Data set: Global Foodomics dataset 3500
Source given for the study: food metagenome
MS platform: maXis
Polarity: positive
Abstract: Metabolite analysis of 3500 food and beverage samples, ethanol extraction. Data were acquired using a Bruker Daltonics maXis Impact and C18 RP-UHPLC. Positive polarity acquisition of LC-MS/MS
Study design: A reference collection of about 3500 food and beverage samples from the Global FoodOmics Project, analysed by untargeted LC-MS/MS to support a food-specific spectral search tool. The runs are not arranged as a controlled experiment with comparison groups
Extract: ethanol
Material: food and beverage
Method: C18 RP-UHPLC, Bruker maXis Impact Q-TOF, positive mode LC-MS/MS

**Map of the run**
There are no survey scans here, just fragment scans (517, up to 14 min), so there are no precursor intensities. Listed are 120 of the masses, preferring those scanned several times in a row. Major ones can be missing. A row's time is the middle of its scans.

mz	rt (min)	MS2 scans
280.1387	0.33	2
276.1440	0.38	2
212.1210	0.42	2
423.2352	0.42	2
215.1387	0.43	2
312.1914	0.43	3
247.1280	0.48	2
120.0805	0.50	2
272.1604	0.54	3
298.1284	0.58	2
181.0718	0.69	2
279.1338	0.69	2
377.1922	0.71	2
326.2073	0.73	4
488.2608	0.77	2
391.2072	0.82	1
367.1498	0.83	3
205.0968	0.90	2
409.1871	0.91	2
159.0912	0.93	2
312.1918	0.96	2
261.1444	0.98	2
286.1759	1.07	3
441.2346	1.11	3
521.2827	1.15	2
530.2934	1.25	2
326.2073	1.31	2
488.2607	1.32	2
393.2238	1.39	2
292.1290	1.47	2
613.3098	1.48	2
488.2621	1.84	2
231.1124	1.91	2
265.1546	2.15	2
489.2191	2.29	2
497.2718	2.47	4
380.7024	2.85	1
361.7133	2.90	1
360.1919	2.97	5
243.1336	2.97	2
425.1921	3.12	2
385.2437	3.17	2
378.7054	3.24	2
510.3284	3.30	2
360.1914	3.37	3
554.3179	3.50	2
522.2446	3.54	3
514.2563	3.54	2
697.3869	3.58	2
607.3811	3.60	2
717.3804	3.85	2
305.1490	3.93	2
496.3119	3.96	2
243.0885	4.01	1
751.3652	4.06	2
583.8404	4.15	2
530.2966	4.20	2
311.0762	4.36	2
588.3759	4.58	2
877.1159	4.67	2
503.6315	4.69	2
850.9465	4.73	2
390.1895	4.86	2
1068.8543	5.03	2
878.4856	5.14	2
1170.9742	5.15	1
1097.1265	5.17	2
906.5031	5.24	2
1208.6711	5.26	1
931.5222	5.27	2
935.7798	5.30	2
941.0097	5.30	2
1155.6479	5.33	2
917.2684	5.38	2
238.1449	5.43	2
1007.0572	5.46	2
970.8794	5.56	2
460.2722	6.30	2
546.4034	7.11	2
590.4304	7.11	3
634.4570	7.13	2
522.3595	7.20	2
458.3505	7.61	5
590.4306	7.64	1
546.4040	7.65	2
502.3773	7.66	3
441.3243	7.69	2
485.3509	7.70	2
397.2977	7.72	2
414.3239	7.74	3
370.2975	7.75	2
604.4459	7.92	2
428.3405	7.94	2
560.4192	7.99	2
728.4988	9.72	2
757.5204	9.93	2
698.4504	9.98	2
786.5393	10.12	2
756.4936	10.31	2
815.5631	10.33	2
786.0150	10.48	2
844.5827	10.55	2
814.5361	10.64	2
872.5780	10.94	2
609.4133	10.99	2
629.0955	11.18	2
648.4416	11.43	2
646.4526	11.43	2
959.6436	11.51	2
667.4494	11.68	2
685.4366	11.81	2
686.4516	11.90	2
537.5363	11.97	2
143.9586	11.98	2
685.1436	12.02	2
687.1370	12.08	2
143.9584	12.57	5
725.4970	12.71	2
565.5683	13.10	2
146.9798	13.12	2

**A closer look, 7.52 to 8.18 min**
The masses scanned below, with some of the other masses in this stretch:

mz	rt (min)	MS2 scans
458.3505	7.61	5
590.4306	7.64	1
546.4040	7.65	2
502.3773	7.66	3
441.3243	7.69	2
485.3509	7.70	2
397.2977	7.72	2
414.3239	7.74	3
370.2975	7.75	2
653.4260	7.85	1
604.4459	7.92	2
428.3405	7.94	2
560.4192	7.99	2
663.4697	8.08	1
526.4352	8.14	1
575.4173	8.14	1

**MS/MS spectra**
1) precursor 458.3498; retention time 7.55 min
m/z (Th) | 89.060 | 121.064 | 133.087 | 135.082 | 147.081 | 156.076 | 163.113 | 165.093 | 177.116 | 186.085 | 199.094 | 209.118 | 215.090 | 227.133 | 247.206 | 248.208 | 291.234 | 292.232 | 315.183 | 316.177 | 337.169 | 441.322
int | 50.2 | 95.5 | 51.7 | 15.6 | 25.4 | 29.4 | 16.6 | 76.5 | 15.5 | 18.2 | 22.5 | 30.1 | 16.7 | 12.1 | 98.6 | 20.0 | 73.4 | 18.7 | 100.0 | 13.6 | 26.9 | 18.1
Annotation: The ion is C25H48NO6+.
Peak assignments: 121.064 C8H9O+; 147.081 C10H11O+; 209.118 C12H17O3+; 215.090 C10H15O5+; 247.206 C17H27O+; 315.183 C16H27O6+; 316.177 C15H26NO6+; 441.322 C25H45O6+ (NH3 lost)

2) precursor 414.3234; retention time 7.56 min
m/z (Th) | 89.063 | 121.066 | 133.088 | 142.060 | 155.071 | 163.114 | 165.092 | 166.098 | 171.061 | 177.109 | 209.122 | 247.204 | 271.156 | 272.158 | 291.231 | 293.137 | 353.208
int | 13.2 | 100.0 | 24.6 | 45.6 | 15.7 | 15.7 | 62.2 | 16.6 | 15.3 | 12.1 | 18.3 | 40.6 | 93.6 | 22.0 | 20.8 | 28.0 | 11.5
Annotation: The ion is C23H44NO5+. A better scan would help confirm this.

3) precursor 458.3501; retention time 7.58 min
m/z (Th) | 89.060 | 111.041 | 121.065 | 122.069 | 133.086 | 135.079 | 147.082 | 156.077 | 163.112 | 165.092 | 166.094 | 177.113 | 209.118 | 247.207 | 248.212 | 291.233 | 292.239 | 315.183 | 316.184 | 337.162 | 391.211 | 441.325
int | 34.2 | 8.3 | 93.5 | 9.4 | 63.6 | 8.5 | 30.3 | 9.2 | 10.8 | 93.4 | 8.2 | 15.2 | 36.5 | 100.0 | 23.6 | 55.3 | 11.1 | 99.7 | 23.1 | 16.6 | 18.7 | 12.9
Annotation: Tentative composition C25H48NO6+. A better scan would help confirm this.
Peak assignments: 121.065 C8H9O+; 135.079 C9H11O+; 163.112 C11H15O+; 165.092 C10H13O2+; 209.118 C12H17O3+; 247.207 C17H27O+; 315.183 C16H27O6+
Possible structures for C25H44O6 [M+NH4]+ (probability): 18% CCCCCCC(C)(C)c1ccc(OCCOCCOCCOCCOCCO)cc1; 9% CCCCCCCCCc1ccc(OCCOCCOCCOCCOCCO)cc1; 73% other

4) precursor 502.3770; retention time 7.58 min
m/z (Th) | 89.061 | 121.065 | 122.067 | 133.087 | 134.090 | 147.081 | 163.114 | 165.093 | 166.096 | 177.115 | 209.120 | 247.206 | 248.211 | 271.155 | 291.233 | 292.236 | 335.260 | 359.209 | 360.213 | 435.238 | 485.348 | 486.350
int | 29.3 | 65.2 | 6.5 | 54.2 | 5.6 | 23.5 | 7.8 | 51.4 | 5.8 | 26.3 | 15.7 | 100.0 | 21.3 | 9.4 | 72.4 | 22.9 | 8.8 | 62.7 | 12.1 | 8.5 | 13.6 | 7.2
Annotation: Tentative composition C27H52NO7+. A better scan would help confirm this.
Peak assignments: 121.065 C8H9O+; 147.081 C10H11O+; 247.206 C17H27O+; 271.155 C14H23O5+; 359.209 C18H31O7+; 485.348 C27H49O7+ (NH3 lost)

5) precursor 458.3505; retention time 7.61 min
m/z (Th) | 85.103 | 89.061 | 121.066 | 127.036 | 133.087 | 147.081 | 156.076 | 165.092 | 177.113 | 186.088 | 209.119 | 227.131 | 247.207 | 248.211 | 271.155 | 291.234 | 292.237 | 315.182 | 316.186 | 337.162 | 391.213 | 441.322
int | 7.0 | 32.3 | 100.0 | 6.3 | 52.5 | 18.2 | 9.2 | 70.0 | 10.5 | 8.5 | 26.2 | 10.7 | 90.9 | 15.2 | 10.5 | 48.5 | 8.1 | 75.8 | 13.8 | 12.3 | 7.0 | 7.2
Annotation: The ion is C25H48NO6+.
Peak assignments: 121.066 C8H9O+; 147.081 C10H11O+; 165.092 C10H13O2+; 247.207 C17H27O+; 271.155 C14H23O5+; 315.182 C16H27O6+; 441.322 C25H45O6+ (NH3 lost)

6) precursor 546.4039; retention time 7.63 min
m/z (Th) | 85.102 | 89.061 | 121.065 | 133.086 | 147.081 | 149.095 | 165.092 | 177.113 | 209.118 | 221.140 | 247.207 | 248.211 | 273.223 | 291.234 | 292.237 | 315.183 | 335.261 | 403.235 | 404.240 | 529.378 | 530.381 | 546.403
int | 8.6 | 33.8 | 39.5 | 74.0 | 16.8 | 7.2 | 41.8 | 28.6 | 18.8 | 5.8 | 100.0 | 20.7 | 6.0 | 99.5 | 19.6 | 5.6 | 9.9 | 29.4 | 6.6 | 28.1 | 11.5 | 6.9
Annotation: Tentatively CCCCCCCCCc1ccc(OCCOCCOCCOCCOCCOCCOCCO)cc1 or a related isomer (C29H52O8, [M+NH4]+).
Peak assignments: 85.102 C6H13+; 121.065 C8H9O+; 147.081 C10H11O+; 149.095 C10H13O+; 165.092 C10H13O2+; 209.118 C12H17O3+; 247.207 C17H27O+; 273.223 C19H29O+; 291.234 C19H31O2+; 403.235 C20H35O8+; 546.403 C29H56NO8+ precursor
Possible structures for C29H52O8 [M+NH4]+ (probability): 21% CCCCCCCCCc1ccc(OCCOCCOCCOCCOCCOCCOCCO)cc1; 17% CCCCCCC(C)(C)c1ccc(OCCOCCOCCOCCOCCOCCOCCO)cc1; 62% other

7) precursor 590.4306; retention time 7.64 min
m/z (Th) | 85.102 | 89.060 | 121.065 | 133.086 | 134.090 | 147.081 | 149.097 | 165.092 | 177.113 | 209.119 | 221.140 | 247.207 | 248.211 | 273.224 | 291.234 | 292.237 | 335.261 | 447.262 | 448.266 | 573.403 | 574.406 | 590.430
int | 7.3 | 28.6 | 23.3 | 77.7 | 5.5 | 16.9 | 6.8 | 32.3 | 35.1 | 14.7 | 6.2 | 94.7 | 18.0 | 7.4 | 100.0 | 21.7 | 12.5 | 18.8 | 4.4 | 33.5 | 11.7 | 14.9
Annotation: Tentatively CCCCCCCCCc1ccc(OCCOCCOCCOCCOCCOCCOCCOCCO)cc1 or a related isomer (C31H56O9, [M+NH4]+). Likely class: Benzene and substituted derivatives.
Peak assignments: 85.102 C6H13+; 121.065 C8H9O+; 147.081 C10H11O+; 149.097 C10H13O+; 165.092 C10H13O2+; 209.119 C12H17O3+; 247.207 C17H27O+; 291.234 C19H31O2+; 573.403 C31H57O9+ (NH3 lost); 590.430 C31H60NO9+ precursor
Possible structures for C31H56O9 [M+NH4]+ (probability): 19% CCCCCCC(C)(C)c1ccc(OCCOCCOCCOCCOCCOCCOCCOCCO)cc1; 19% CCCCCCCCCc1ccc(OCCOCCOCCOCCOCCOCCOCCOCCO)cc1; 62% other

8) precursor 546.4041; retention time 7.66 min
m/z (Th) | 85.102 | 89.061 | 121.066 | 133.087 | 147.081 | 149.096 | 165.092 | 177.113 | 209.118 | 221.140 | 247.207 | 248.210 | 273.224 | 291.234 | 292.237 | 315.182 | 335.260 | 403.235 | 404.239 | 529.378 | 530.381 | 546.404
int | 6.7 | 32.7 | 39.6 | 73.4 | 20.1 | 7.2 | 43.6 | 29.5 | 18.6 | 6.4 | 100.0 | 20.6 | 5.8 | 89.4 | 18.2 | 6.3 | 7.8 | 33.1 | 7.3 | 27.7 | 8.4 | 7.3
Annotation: Tentatively CCCCCCCCCc1ccc(OCCOCCOCCOCCOCCOCCOCCO)cc1 or a related isomer (C29H52O8, [M+NH4]+).
Peak assignments: 85.102 C6H13+; 121.066 C8H9O+; 147.081 C10H11O+; 149.096 C10H13O+; 165.092 C10H13O2+; 209.118 C12H17O3+; 247.207 C17H27O+; 291.234 C19H31O2+; 315.182 C16H27O6+; 403.235 C20H35O8+; 529.378 C29H53O8+ (NH3 lost); 546.404 C29H56NO8+ precursor
Possible structures for C29H52O8 [M+NH4]+ (probability): 21% CCCCCCCCCc1ccc(OCCOCCOCCOCCOCCOCCOCCO)cc1; 17% CCCCCCC(C)(C)c1ccc(OCCOCCOCCOCCOCCOCCOCCO)cc1; 62% other

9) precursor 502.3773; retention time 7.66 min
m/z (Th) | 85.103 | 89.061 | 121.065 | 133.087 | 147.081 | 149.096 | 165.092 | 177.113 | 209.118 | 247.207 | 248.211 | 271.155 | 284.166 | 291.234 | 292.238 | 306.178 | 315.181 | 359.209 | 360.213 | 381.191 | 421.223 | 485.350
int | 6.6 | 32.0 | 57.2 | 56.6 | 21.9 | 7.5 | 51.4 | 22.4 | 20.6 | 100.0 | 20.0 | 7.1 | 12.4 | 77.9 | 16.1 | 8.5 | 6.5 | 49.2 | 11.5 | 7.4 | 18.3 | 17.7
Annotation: Tentatively CCCCCCCCCc1ccc(OCCOCCOCCOCCOCCOCCO)cc1 or a related isomer (C27H48O7, [M+NH4]+).
Peak assignments: 121.065 C8H9O+; 147.081 C10H11O+; 149.096 C10H13O+; 165.092 C10H13O2+; 209.118 C12H17O3+; 247.207 C17H27O+; 271.155 C14H23O5+; 315.181 C16H27O6+; 359.209 C18H31O7+; 485.350 C27H49O7+ (NH3 lost)
Possible structures for C27H48O7 [M+NH4]+ (probability): 37% CCCCCCCCCc1ccc(OCCOCCOCCOCCOCCOCCO)cc1; 29% CCCCCCC(C)(C)c1ccc(OCCOCCOCCOCCOCCOCCO)cc1; 4% CCC(C)CCC(CC)c1ccc(OCCOCCOCCOCCOCCOCCO)cc1; 30% other

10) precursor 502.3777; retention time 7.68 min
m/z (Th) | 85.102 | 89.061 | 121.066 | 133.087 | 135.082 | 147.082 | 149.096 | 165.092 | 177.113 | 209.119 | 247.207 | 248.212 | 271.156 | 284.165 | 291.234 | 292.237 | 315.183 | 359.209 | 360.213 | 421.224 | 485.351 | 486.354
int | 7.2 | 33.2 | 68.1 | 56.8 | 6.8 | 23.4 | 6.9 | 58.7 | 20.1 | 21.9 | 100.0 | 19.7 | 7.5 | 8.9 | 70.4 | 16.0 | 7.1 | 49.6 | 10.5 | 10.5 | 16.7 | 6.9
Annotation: Tentatively CCCCCCCCCc1ccc(OCCOCCOCCOCCOCCOCCO)cc1 or a related isomer (C27H48O7, [M+NH4]+).
Peak assignments: 85.102 C6H13+; 121.066 C8H9O+; 135.082 C9H11O+; 147.082 C10H11O+; 149.096 C10H13O+; 165.092 C10H13O2+; 209.119 C12H17O3+; 247.207 C17H27O+; 359.209 C18H31O7+; 485.351 C27H49O7+ (NH3 lost)
Possible structures for C27H48O7 [M+NH4]+ (probability): 37% CCCCCCCCCc1ccc(OCCOCCOCCOCCOCCOCCO)cc1; 29% CCCCCCC(C)(C)c1ccc(OCCOCCOCCOCCOCCOCCO)cc1; 4% CCC(C)CCC(CC)c1ccc(OCCOCCOCCOCCOCCOCCO)cc1; 30% other

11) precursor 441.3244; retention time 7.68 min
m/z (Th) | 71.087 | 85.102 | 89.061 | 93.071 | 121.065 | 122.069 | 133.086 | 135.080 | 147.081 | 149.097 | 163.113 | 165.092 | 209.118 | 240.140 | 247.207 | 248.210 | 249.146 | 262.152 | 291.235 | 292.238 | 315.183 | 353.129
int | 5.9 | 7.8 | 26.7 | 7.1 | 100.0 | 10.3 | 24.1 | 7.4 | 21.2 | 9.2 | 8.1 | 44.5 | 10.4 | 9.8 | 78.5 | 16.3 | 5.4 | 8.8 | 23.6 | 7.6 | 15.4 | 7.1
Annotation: Tentative composition C25H45O6+. A better scan would help confirm this.
Peak assignments: 71.087 C5H11+; 85.102 C6H13+; 93.071 C7H9+; 121.065 C8H9O+; 135.080 C9H11O+; 147.081 C10H11O+; 149.097 C10H13O+; 163.113 C11H15O+; 165.092 C10H13O2+; 209.118 C12H17O3+; 247.207 C17H27O+
Possible structures for C25H44O6 [M+H]+ (probability): 12% CCCCCCCCCc1ccc(OCCOCCOCCOCCOCCO)cc1; 5% CCCCCCC(C)(C)c1ccc(OCCOCCOCCOCCOCCO)cc1; 83% other

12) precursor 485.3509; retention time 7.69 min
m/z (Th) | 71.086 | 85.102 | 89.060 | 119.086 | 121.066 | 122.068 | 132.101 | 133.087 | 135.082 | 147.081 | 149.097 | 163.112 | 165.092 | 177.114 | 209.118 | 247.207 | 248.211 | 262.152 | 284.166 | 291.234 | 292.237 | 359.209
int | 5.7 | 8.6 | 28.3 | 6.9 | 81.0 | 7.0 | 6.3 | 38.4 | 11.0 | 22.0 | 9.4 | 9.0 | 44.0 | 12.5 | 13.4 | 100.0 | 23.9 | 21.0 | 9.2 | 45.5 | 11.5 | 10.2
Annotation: Comes out with scan 9, and the two masses fit one molecule, C27H48O7, as [M+NH4]+ there and [M+H]+ here. From this scan alone: Fragments with one fitting formula: 121.066 C8H9O+, 119.086 C9H11+, 89.060 C4H9O2+, 85.102 C6H13+, 71.086 C5H11+. Possible markers: 89.060 (polyethylene glycol unit). Formula: undetermined. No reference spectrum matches.

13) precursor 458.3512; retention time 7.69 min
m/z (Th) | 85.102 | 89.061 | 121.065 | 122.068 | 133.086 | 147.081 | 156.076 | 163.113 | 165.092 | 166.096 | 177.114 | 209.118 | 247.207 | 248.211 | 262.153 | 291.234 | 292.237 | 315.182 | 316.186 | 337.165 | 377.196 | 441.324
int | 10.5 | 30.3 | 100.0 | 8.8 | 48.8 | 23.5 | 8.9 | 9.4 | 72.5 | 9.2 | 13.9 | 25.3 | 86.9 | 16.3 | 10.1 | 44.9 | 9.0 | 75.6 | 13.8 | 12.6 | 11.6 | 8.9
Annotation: Tentatively CCCCCCC(C)(C)c1ccc(OCCOCCOCCOCCOCCO)cc1 or a related isomer (C25H44O6, [M+NH4]+). Likely class: Benzene and substituted derivatives.
Peak assignments: 85.102 C6H13+; 121.065 C8H9O+; 147.081 C10H11O+; 163.113 C11H15O+; 165.092 C10H13O2+; 209.118 C12H17O3+; 247.207 C17H27O+; 315.182 C16H27O6+; 441.324 C25H45O6+ (NH3 lost)
Possible structures for C25H44O6 [M+NH4]+ (probability): 43% CCCCCCC(C)(C)c1ccc(OCCOCCOCCOCCOCCO)cc1; 11% CCCCCCCCCc1ccc(OCCOCCOCCOCCOCCO)cc1; 4% CCCCCC(C)(CC)c1ccc(OCCOCCOCCOCCOCCO)cc1; 4% CCC(C)CCC(CC)c1ccc(OCCOCCOCCOCCOCCO)cc1; 38% other

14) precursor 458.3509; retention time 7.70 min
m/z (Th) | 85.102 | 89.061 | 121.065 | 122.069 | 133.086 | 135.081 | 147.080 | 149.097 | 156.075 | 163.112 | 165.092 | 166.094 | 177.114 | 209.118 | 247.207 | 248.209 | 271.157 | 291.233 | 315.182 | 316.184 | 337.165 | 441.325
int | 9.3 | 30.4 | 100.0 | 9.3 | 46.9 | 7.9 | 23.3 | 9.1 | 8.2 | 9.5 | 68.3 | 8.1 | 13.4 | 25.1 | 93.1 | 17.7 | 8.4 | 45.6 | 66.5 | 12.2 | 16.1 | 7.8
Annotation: Likely formula C25H44O6 ([M+NH4]+, ion C25H48NO6+). A better scan would help confirm this.
Peak assignments: 85.102 C6H13+; 121.065 C8H9O+; 135.081 C9H11O+; 147.080 C10H11O+; 149.097 C10H13O+; 163.112 C11H15O+; 165.092 C10H13O2+; 209.118 C12H17O3+; 247.207 C17H27O+; 315.182 C16H27O6+
Possible structures for C25H44O6 [M+NH4]+ (probability): 20% CCCCCCC(C)(C)c1ccc(OCCOCCOCCOCCOCCO)cc1; 10% CCCCCCCCCc1ccc(OCCOCCOCCOCCOCCO)cc1; 70% other

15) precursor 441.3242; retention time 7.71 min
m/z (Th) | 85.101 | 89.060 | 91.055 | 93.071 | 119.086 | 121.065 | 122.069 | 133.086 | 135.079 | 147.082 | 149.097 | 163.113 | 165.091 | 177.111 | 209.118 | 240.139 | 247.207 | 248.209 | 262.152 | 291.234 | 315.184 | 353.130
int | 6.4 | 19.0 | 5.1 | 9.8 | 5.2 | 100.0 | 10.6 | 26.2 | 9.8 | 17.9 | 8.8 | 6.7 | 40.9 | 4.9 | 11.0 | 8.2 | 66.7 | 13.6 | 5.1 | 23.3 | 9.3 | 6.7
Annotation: Tentative composition C25H45O6+. A better scan would help confirm this.
Peak assignments: 85.101 C6H13+; 91.055 C7H7+; 93.071 C7H9+; 119.086 C9H11+; 121.065 C8H9O+; 135.079 C9H11O+; 147.082 C10H11O+; 149.097 C10H13O+; 165.091 C10H13O2+; 209.118 C12H17O3+; 247.207 C17H27O+
Possible structures for C25H44O6 [M+H]+ (probability): 13% CCCCCCCCCc1ccc(OCCOCCOCCOCCOCCO)cc1; 6% CCCCCCC(C)(C)c1ccc(OCCOCCOCCOCCOCCO)cc1; 81% other

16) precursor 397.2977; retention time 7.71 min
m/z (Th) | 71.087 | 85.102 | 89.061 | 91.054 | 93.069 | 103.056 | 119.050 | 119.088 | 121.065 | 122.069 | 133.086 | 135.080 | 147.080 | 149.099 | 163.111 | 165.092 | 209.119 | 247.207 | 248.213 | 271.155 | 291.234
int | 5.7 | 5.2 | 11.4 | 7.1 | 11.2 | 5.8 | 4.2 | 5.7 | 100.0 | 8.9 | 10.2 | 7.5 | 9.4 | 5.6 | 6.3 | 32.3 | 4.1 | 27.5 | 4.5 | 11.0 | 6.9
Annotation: Tentative composition C23H41O5+. A better scan would help confirm this.
Peak assignments: 85.102 C6H13+; 91.054 C7H7+; 93.069 C7H9+; 119.050 C8H7O+; 121.065 C8H9O+; 135.080 C9H11O+; 147.080 C10H11O+; 163.111 C11H15O+; 165.092 C10H13O2+; 209.119 C12H17O3+; 247.207 C17H27O+; 271.155 C14H23O5+; 291.234 C19H31O2+
Possible structures for C23H40O5 [M+H]+ (probability): 14% CCCCCCC(C)(C)c1ccc(OCCOCCOCCOCCO)cc1; 10% nonoxynol 4, CCCCCCCCCc1ccc(OCCOCCOCCOCCO)cc1; 76% other

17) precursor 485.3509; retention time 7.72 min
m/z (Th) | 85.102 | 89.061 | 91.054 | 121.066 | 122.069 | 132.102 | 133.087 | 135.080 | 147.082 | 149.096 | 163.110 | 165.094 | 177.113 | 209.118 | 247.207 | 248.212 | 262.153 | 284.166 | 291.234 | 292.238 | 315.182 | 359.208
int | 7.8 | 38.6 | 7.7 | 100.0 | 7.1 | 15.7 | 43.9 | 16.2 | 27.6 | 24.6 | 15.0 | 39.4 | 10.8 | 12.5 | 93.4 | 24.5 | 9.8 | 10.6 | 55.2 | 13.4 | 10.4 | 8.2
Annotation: Elutes with scan 9, and together they fit one molecule, C27H48O7, as [M+NH4]+ there and [M+H]+ here. Without that clue: Fragments with one fitting formula: 121.066 C8H9O+, 91.054 C7H7+, 89.061 C4H9O2+, 85.102 C6H13+. Possible markers: 89.061 (polyethylene glycol unit). Formula: undetermined. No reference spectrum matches.

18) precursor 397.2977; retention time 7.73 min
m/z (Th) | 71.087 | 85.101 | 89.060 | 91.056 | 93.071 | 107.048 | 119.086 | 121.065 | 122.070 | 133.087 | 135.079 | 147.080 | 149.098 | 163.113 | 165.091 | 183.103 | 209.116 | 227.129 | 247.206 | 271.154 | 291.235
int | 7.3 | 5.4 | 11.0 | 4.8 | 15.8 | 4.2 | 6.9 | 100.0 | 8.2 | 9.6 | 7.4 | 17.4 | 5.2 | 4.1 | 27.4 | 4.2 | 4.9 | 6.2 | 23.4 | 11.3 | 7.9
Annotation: Tentative composition C23H41O5+. A better scan would help confirm this.
Peak assignments: 71.087 C5H11+; 85.101 C6H13+; 93.071 C7H9+; 107.048 C7H7O+; 119.086 C9H11+; 121.065 C8H9O+; 135.079 C9H11O+; 147.080 C10H11O+; 163.113 C11H15O+; 165.091 C10H13O2+; 209.116 C12H17O3+; 227.129 C12H19O4+; 247.206 C17H27O+; 271.154 C14H23O5+
Possible structures for C23H40O5 [M+H]+ (probability): 14% CCCCCCC(C)(C)c1ccc(OCCOCCOCCOCCO)cc1; 10% nonoxynol 4, CCCCCCCCCc1ccc(OCCOCCOCCOCCO)cc1; 76% other

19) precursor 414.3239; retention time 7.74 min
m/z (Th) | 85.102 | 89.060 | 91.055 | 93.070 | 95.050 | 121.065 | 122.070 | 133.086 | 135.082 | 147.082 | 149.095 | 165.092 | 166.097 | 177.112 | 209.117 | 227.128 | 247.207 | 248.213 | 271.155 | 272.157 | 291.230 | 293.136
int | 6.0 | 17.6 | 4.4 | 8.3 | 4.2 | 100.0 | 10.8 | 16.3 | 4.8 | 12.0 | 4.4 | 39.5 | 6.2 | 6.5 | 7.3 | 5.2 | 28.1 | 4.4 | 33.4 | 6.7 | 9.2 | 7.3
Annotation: Likely formula C23H40O5 ([M+NH4]+, ion C23H44NO5+).
Peak assignments: 85.102 C6H13+; 91.055 C7H7+; 93.070 C7H9+; 95.050 C6H7O+; 121.065 C8H9O+; 149.095 C10H13O+; 165.092 C10H13O2+; 209.117 C12H17O3+; 227.128 C12H19O4+; 271.155 C14H23O5+

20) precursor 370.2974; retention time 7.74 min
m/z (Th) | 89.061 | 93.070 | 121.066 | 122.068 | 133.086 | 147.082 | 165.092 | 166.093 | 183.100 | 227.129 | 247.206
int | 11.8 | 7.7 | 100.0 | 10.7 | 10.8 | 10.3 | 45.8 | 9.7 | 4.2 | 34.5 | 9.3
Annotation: Likely formula C21H36O4 ([M+NH4]+, ion C21H40NO4+). A better scan would help confirm this.
Peak assignments: 93.070 C7H9+; 121.066 C8H9O+; 165.092 C10H13O2+; 183.100 C10H15O3+; 227.129 C12H19O4+
Possible structures for C21H36O4 [M+NH4]+ (probability): 26% CCCCCCC(C)(C)c1ccc(OCCOCCOCCO)cc1; 74% other

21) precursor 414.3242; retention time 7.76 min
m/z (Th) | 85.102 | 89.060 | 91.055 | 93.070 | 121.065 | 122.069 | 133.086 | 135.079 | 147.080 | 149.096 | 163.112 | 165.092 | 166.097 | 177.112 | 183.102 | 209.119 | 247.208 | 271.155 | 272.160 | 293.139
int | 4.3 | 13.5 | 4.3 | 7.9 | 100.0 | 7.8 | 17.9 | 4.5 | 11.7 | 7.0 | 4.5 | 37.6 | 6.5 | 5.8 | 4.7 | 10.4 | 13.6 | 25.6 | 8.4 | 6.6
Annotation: Likely formula C23H40O5 ([M+NH4]+, ion C23H44NO5+).
Peak assignments: 85.102 C6H13+; 91.055 C7H7+; 93.070 C7H9+; 121.065 C8H9O+; 147.080 C10H11O+; 149.096 C10H13O+; 163.112 C11H15O+; 165.092 C10H13O2+; 183.102 C10H15O3+; 209.119 C12H17O3+; 271.155 C14H23O5+

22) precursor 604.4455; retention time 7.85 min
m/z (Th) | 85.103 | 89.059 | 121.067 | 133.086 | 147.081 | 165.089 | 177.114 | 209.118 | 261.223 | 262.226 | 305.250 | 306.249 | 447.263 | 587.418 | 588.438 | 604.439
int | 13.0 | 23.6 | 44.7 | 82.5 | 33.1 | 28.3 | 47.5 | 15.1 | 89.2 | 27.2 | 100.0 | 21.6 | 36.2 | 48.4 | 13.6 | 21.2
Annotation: The ion is C32H62NO9+.
Peak assignments: 147.081 C10H11O+; 209.118 C12H17O3+; 261.223 C18H29O+; 587.418 C32H59O9+ (NH3 lost); 604.439 C32H62NO9+ precursor

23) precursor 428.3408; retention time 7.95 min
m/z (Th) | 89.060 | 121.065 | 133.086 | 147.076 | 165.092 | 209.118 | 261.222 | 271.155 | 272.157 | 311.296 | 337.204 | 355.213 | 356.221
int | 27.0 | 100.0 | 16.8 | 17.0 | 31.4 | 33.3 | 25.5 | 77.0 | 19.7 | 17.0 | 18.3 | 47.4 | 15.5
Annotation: Fragments with one fitting formula: 147.076 C5H11N2O3+, 89.060 C4H9O2+. Possible markers: 89.060 (polyethylene glycol unit). Formula: undetermined. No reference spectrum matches.

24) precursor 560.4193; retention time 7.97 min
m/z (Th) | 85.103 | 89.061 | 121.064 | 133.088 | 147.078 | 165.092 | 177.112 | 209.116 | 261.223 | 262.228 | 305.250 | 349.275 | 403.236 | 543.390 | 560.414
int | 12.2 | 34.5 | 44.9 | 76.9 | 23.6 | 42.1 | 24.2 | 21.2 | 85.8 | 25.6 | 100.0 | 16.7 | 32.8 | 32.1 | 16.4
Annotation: The ion is C30H58NO8+. A better scan would help confirm this.

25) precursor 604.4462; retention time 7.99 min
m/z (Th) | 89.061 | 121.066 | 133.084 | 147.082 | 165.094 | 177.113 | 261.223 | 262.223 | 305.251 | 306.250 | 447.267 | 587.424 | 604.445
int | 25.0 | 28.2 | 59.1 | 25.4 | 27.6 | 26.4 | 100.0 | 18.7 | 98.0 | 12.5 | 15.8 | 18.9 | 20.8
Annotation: Tentative composition C32H62NO9+. A better scan would help confirm this. Some main peaks are unassigned, so the spectrum may be mixed.

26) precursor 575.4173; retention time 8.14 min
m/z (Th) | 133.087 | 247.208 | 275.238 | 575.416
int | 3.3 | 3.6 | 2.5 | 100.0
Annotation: Tentative composition C35H59O4S+. A better scan would help confirm this.
Peak assignments: 247.208 C14H31OS+; 575.416 C35H59O4S+ precursor

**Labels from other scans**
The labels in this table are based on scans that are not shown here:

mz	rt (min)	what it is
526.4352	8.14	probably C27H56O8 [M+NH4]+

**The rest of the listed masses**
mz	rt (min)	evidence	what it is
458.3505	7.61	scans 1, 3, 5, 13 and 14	tentatively CCCCCCC(C)(C)c1ccc(OCCOCCOCCOCCOCCO)cc1 or an isomer, C25H44O6 [M+NH4]+, usually a lab contaminant
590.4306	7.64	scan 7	tentatively CCCCCCCCCc1ccc(OCCOCCOCCOCCOCCOCCOCCOCCO)cc1 or an isomer, C31H56O9 [M+NH4]+, usually a lab contaminant
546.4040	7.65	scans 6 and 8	tentatively CCCCCCCCCc1ccc(OCCOCCOCCOCCOCCOCCOCCO)cc1 or an isomer, C29H52O8 [M+NH4]+, usually a lab contaminant
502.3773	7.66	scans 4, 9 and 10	tentatively CCCCCCCCCc1ccc(OCCOCCOCCOCCOCCOCCO)cc1 or an isomer, C27H48O7 [M+NH4]+, usually a lab contaminant
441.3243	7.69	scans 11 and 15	tentatively C25H45O6+
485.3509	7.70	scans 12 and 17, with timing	probably [M+H]+ of the molecule that gives 502.3773 (tentatively CCCCCCCCCc1ccc(OCCOCCOCCOCCOCCOCCO)cc1 or an isomer), usually a lab contaminant
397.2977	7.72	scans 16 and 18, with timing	probably [M+H]+ of the molecule that gives 414.3239 (C23H40O5), in a PEG-type series, so probably a contaminant
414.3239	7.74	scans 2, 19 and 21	probably C23H40O5 [M+NH4]+, in a PEG-type series, so probably a contaminant
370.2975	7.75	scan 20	probably C21H36O4 [M+NH4]+, in a PEG-type series, so probably a contaminant
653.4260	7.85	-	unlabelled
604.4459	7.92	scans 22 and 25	C32H62NO9+
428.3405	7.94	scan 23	unlabelled
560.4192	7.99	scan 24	probably C30H58NO8+
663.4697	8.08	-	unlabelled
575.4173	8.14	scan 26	tentatively C35H59O4S+

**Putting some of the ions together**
- At 7.66 min, 2 masses probably come from one molecule, tentatively CCCCCCCCCc1ccc(OCCOCCOCCOCCOCCOCCO)cc1 or an isomer (C27H48O7), usually a lab contaminant: 502.3773 [M+NH4]+ and 485.3509 [M+H]+.
- At 7.74 min, 2 masses probably come from one molecule, C23H40O5, in a PEG-type series, so probably a contaminant: 414.3239 [M+NH4]+ and 397.2977 [M+H]+.